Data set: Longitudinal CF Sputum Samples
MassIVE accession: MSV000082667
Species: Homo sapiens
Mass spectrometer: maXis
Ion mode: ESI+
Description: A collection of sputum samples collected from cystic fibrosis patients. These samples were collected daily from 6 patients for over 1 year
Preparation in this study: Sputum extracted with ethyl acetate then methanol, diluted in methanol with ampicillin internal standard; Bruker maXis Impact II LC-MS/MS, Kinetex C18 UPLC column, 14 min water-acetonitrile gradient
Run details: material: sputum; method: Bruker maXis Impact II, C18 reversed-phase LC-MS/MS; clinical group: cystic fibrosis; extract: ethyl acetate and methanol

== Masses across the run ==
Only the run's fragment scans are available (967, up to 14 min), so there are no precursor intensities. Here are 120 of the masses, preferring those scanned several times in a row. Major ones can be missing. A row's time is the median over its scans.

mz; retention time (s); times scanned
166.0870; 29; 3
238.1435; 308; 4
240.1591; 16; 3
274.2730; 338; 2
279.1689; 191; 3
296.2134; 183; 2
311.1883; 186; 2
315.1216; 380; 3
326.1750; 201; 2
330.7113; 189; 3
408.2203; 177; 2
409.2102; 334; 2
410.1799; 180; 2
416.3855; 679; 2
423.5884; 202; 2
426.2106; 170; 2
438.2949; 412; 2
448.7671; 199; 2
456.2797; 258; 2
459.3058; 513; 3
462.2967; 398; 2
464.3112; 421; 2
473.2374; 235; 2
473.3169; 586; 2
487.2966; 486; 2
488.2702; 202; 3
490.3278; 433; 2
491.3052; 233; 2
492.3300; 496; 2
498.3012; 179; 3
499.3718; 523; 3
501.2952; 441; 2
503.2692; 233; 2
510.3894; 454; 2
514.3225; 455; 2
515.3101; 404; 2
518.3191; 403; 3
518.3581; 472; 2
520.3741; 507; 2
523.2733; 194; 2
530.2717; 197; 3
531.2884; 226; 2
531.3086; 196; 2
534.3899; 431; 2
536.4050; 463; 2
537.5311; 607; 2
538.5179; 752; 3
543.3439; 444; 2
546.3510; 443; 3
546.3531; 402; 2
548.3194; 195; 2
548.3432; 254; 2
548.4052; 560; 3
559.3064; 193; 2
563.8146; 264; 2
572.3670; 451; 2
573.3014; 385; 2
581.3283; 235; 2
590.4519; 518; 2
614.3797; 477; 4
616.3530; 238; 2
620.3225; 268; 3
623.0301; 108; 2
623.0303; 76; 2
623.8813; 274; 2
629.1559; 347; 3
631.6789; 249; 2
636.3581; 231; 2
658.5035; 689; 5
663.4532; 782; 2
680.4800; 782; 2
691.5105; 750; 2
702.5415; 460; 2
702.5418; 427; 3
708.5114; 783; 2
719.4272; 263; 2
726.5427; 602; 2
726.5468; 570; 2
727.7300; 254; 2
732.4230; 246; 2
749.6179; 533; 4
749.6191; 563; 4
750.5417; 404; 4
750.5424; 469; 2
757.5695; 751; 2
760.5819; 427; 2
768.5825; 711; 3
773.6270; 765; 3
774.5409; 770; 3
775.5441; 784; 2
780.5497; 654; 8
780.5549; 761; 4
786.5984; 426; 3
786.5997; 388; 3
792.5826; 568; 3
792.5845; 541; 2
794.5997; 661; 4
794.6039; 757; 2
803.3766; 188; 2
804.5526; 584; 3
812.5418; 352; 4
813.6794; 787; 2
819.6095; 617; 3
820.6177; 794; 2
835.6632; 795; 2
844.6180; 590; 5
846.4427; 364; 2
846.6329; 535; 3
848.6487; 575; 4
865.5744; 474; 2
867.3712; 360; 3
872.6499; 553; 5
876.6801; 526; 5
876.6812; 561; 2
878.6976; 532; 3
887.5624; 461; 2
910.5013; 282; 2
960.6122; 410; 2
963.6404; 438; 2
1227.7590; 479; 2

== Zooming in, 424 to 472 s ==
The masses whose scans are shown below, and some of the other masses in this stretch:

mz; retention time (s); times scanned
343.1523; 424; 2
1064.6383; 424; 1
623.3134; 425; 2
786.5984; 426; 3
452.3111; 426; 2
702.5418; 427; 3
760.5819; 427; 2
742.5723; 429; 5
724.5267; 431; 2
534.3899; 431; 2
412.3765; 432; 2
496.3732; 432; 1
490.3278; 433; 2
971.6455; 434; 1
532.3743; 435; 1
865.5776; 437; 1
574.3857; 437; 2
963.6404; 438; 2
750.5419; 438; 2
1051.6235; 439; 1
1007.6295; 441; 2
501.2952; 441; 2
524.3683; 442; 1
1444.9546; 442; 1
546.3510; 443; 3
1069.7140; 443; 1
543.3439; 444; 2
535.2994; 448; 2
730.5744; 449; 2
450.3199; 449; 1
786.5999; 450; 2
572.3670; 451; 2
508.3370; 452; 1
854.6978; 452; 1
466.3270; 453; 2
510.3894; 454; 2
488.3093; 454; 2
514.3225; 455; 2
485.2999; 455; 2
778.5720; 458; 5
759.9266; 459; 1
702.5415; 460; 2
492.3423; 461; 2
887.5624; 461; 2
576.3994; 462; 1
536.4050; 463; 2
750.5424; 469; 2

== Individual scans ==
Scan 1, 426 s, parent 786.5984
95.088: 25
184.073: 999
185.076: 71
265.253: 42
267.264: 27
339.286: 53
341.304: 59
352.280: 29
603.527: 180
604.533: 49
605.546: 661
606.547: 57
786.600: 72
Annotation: phosphatidylcholine; PC 36:2; C44H84NO8P; [M+H]+.
Peak assignments:
m/z 786.600 precursor
m/z 605.546 C39H73O4+
m/z 341.304 C21H41O3+
m/z 339.286 C21H39O3+
m/z 265.253 C18H33O+

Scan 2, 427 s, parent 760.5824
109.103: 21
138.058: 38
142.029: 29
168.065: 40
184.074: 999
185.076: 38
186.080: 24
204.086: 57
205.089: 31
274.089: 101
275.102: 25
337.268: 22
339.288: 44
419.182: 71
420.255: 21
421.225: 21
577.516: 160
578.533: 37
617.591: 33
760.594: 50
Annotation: PC 34:1, C42H82NO8P, [M+H]+; phosphatidylcholine by its class-specific fragments.
Peak assignments:
m/z 577.516 C37H69O4+
m/z 339.288 C21H39O3+
m/z 204.086 C8H14NO5+

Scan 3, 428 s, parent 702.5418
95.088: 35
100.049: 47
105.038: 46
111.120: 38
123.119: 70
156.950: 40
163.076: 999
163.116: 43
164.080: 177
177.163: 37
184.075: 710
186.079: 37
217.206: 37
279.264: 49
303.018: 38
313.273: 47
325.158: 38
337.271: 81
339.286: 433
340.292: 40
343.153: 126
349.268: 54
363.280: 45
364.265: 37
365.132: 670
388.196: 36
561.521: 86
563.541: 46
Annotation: Composition C39H77NO7P+; not identified further. Estimated probability 0.96. Class: Glycerophospholipids.
Peak assignments:
m/z 563.541 C37H71O3+
m/z 561.521 C37H69O3+
m/z 339.286 C21H39O3+
m/z 337.271 C21H37O3+
m/z 313.273 C19H37O3+
m/z 163.076 C10H11O2+

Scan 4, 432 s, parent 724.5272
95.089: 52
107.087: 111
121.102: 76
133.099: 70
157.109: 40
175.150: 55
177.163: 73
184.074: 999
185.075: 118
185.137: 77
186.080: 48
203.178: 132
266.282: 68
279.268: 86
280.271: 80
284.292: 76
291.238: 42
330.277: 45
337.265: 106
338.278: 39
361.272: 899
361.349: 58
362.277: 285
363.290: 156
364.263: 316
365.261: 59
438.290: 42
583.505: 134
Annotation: Composition C41H75NO7P+; not identified further. Estimated probability 0.99. Class: Glycerophospholipids.
Peak assignments:
m/z 583.505 C39H67O3+
m/z 363.290 C23H39O3+
m/z 361.272 C23H37O3+
m/z 330.277 C22H36NO+
m/z 284.292 C18H38NO+
m/z 279.268 C19H35O+
m/z 266.282 C18H36N+
m/z 203.178 C15H23+
m/z 177.163 C13H21+
m/z 121.102 C9H13+

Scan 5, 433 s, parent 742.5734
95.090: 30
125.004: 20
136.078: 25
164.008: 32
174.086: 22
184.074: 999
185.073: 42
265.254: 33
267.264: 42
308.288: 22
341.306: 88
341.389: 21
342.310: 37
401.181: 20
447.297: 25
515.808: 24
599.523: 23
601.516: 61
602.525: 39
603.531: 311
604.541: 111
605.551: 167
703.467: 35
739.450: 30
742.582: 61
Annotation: [M+H]+ of PC O-34:3, C42H80NO7P (rule-based lipid annotation).
Peak assignments:
m/z 605.551 C39H73O4+
m/z 604.541 C35H75NO4P+
m/z 603.531 C39H71O4+
m/z 601.516 C39H69O4+

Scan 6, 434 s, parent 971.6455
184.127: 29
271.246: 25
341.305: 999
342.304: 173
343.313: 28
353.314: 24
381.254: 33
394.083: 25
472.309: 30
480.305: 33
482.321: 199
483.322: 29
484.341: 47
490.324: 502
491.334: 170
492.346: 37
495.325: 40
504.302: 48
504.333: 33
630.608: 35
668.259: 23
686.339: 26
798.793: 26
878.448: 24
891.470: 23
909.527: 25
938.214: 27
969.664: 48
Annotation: Tentatively the lipid PI 42:1 (C51H97O13P, [M+Na]+). This ion alone may not settle the call. Estimated probability 0.55.
Peak assignments:
m/z 341.305 C21H41O3+

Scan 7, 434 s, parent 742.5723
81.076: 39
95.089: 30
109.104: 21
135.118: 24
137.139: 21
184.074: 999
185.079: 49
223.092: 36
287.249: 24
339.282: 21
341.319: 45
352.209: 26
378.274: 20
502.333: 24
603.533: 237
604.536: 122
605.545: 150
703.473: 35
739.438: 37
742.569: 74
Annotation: [M+H]+ of PC O-34:3, C42H80NO7P (rule-based lipid annotation). Only the total of carbons and double bonds is known.
Peak assignments:
m/z 742.569 precursor
m/z 603.533 C39H71O4+
m/z 341.319 C25H41+

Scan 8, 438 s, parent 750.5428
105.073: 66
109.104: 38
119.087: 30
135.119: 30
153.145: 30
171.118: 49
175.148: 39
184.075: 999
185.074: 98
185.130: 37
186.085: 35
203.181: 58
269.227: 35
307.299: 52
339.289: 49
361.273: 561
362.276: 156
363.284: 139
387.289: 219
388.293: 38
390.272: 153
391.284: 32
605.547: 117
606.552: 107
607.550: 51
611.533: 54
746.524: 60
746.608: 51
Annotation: Composition C43H77NO7P+; not identified further. Estimated probability 1.00. Class: Glycerophospholipids.
Peak assignments:
m/z 605.547 C39H73O4+
m/z 387.289 C25H39O3+
m/z 361.273 C23H37O3+
m/z 339.289 C21H39O3+
m/z 307.299 C21H39O+

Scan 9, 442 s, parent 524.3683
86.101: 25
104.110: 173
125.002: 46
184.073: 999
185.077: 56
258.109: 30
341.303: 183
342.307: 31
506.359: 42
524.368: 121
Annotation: Lipid LPC 18:0 (C26H54NO7P, [M+H]+), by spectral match.
Peak assignments:
m/z 524.368 precursor
m/z 506.359 C26H53NO6P+ (loss of H2O)
m/z 341.303 C21H41O3+
m/z 258.109 C8H21NO6P+

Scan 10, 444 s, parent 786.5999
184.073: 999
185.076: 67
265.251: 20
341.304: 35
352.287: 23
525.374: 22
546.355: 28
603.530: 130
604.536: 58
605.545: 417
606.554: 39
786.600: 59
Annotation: Level 3: PC 36:2 | C44H84NO8P | [M+H]+.
Peak assignments:
m/z 786.600 precursor
m/z 605.545 C39H73O4+
m/z 603.530 C39H71O4+

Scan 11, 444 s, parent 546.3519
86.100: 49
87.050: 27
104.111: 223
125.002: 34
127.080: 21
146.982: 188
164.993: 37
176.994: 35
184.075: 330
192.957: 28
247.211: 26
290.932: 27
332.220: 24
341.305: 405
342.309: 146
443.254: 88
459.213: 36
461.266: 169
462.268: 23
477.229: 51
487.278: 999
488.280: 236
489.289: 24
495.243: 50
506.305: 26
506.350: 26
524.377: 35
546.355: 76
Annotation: Elutes with scan 9, and together they fit one molecule, C26H54NO7P, as [M+H]+ there and [M+Na]+ here. C26H54NO7P, [M+Na]+: LPC 18:0 or an isomer (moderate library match).
Peak assignments:
m/z 546.355 precursor
m/z 487.278 C23H45NaO7P+ (loss of C3H9N)
m/z 341.305 C21H41O3+
m/z 146.982 C2H5NaO4P+

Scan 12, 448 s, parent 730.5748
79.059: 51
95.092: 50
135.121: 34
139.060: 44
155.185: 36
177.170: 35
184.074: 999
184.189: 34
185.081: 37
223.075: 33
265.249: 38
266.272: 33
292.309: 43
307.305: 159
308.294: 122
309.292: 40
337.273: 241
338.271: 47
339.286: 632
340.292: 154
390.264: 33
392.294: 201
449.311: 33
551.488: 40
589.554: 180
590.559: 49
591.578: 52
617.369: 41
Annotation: Composition C41H81NO7P+; not identified further. Estimated probability 1.00. Class: Glycerophospholipids.
Peak assignments:
m/z 589.554 C39H73O3+
m/z 339.286 C21H39O3+
m/z 337.273 C21H37O3+
m/z 308.294 C20H38NO+

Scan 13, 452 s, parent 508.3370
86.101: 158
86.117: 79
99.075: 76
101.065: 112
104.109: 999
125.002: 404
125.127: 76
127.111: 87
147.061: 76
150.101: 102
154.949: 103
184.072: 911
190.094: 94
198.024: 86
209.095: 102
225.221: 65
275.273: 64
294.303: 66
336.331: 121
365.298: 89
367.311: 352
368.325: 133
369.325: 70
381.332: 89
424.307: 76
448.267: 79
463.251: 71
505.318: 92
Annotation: Composition C25H51NO7P+; not identified further. Estimated probability 1.00. Class: Glycerophospholipids.
Peak assignments:
m/z 381.332 C24H45O3+
m/z 275.273 C20H35+
m/z 225.221 C15H29O+
m/z 209.095 C15H13O+
m/z 127.111 C8H15O+

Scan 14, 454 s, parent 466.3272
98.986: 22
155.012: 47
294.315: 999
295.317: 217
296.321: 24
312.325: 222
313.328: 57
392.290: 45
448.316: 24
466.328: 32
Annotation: Likely formula C23H48NO6P ([M+H]+, ion C23H49NO6P+). Estimated probability 0.98. Class: Glycerophospholipids.
Peak assignments:
m/z 466.328 precursor
m/z 392.290 C20H43NO4P+ (loss of C3H6O2)
m/z 312.325 C20H42NO+
m/z 294.315 C20H40N+
Ranked candidates for C23H48NO6P [M+H]+:
CCCCCCCCC=CCCCCCCCCNCCOP(=O)(O)OCC(O)CO (in silico): 9%
none of these: 91%

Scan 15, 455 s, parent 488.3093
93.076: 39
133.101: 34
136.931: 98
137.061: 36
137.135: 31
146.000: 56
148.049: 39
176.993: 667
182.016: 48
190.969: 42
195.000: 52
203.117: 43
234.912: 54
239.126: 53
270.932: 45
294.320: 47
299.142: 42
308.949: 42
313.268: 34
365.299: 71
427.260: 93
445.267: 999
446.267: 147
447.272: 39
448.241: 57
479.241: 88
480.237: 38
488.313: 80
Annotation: Elutes with scan 14, and together they fit one molecule, C23H48NO6P, as [M+H]+ there and [M+Na]+ here. Tentatively the lipid LPE O-18:1 (C23H48NO6P, [M+Na]+). Estimated probability 0.68.
Peak assignments:
m/z 488.313 precursor
m/z 445.267 C21H43NaO6P+ (loss of C2H5N)
m/z 427.260 C21H41NaO5P+ (loss of C2H7NO)
m/z 365.299 C21H42NaO3+
m/z 176.993 C3H7NaO5P+
m/z 146.000 C4H5NO3P+

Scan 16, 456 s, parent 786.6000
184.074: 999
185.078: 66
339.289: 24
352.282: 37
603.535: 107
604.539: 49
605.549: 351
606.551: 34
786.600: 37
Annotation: PC 36:2, C44H84NO8P, [M+H]+; phosphatidylcholine by its class-specific fragments. Only the total of carbons and double bonds is known.
Peak assignments:
m/z 786.600 precursor
m/z 605.549 C39H73O4+
m/z 603.535 C39H71O4+

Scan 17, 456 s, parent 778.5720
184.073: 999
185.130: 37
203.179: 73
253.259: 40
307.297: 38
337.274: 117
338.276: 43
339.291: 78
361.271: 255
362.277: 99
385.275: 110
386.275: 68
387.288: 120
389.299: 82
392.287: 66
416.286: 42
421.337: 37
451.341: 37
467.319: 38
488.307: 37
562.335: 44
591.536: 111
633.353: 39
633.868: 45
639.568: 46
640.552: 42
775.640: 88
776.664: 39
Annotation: Tentative composition C45H81NO7P+. Estimated probability 0.75. Class: Glycerophospholipids.
Peak assignments:
m/z 639.568 C43H75O3+
m/z 387.288 C25H39O3+
m/z 361.271 C23H37O3+
m/z 337.274 C21H37O3+
m/z 203.179 C15H23+

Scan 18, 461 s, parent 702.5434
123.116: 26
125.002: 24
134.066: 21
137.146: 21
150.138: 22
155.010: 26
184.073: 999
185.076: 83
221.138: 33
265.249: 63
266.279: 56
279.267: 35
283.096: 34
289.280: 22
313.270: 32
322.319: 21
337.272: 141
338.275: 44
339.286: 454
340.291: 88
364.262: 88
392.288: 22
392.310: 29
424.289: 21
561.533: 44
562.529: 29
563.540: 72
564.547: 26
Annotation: Composition C39H77NO7P+; not identified further. Estimated probability 0.96. Class: Glycerophospholipids.
Peak assignments:
m/z 563.540 C37H71O3+
m/z 561.533 C34H74O3P+
m/z 339.286 C21H39O3+
m/z 337.272 C21H37O3+

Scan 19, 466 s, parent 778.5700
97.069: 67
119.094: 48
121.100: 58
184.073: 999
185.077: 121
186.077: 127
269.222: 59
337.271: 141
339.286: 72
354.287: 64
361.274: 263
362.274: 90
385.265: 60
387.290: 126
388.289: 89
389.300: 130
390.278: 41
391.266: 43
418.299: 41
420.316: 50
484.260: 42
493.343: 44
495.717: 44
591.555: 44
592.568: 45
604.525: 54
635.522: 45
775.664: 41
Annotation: Composition C45H81NO7P+; not identified further. Estimated probability 0.96. Class: Glycerophospholipids.
Peak assignments:
m/z 592.568 C38H74NO3+
m/z 493.343 C29H50O4P+
m/z 387.290 C25H39O3+
m/z 361.274 C23H37O3+
m/z 339.286 C21H39O3+
m/z 337.271 C21H37O3+
m/z 121.100 C9H13+

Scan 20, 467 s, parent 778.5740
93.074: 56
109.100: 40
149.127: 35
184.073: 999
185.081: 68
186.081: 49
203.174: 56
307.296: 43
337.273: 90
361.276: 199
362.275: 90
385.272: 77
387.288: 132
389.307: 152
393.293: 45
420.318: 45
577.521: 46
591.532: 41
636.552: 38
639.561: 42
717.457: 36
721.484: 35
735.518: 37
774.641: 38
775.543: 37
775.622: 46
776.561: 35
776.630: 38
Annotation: Composition C45H81NO7P+; not identified further. Estimated probability 0.96. Class: Glycerophospholipids.
Peak assignments:
m/z 591.532 C38H71O4+
m/z 387.288 C25H39O3+
m/z 337.273 C21H37O3+
m/z 185.081 C9H13O4+

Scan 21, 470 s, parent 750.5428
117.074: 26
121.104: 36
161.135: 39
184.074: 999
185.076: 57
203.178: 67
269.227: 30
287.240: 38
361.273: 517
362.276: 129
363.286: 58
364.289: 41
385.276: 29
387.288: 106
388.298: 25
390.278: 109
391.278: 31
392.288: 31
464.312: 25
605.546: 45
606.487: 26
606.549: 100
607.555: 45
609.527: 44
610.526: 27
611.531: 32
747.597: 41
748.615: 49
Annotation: Composition C43H77NO7P+; not identified further. Estimated probability 0.96. Class: Glycerophospholipids.
Peak assignments:
m/z 609.527 C41H69O3+
m/z 605.546 C39H73O4+
m/z 387.288 C25H39O3+
m/z 363.286 C23H39O3+
m/z 361.273 C23H37O3+
m/z 203.178 C15H23+

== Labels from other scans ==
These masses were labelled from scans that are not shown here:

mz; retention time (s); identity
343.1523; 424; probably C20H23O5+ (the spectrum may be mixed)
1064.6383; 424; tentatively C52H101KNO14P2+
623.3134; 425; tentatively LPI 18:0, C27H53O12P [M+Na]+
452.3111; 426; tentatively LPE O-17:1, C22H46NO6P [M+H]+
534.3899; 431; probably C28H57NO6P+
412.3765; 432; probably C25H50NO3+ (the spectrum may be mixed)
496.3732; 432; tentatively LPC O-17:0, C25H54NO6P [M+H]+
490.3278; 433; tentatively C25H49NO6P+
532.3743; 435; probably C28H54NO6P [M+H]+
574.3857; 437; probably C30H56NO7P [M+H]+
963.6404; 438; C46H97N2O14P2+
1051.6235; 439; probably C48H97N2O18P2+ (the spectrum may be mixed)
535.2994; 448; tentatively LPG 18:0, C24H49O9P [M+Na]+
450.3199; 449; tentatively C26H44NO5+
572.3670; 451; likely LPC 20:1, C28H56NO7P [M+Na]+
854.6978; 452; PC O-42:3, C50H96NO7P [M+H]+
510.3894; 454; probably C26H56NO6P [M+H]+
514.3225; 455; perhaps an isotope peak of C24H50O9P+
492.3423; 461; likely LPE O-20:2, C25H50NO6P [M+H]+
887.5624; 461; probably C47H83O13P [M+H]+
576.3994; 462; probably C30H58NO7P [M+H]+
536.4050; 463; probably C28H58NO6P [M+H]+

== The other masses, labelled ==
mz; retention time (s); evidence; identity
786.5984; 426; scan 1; PC 36:2, C44H84NO8P [M+H]+
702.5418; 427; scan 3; C39H77NO7P+
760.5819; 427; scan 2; PC 34:1, C42H82NO8P [M+H]+
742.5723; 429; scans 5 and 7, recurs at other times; PC O-34:3, C42H80NO7P [M+H]+ (perhaps background, or a peak's tail)
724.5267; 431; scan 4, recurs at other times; C41H75NO7P+ (perhaps background, or a peak's tail)
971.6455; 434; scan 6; tentatively PI 42:1, C51H97O13P [M+Na]+
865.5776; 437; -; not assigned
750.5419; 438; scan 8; C43H77NO7P+
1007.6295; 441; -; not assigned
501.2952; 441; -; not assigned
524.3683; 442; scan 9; putatively LPC 18:0, C26H54NO7P [M+H]+
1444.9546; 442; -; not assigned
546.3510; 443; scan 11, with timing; probably [M+Na]+ of the molecule that gives 524.3683 (putatively LPC 18:0)
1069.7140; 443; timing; probably [2M+Na]+ of the molecule that gives 524.3683 (putatively LPC 18:0)
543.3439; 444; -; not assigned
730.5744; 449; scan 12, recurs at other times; C41H81NO7P+ (perhaps background, or a peak's tail)
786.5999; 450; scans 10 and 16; PC 36:2, C44H84NO8P [M+H]+
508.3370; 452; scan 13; C25H51NO7P+
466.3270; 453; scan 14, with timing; probably [M+H]+ of the molecule that gives 488.3093 (tentatively LPE O-18:1)
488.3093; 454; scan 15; tentatively LPE O-18:1, C23H48NO6P [M+Na]+
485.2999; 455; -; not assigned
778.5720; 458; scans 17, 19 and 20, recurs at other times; tentatively C45H81NO7P+ (perhaps background, or a peak's tail)
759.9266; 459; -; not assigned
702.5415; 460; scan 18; C39H77NO7P+
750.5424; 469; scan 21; C43H77NO7P+

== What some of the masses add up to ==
- At 442 s, 3 masses probably come from one molecule, putatively LPC 18:0 (C26H54NO7P): 524.3683 [M+H]+, 546.3510 [M+Na]+ and 1069.7140 [2M+Na]+.
- At 454 s, 2 masses probably come from one molecule, tentatively LPE O-18:1 (C23H48NO6P): 488.3093 [M+Na]+ and 466.3270 [M+H]+.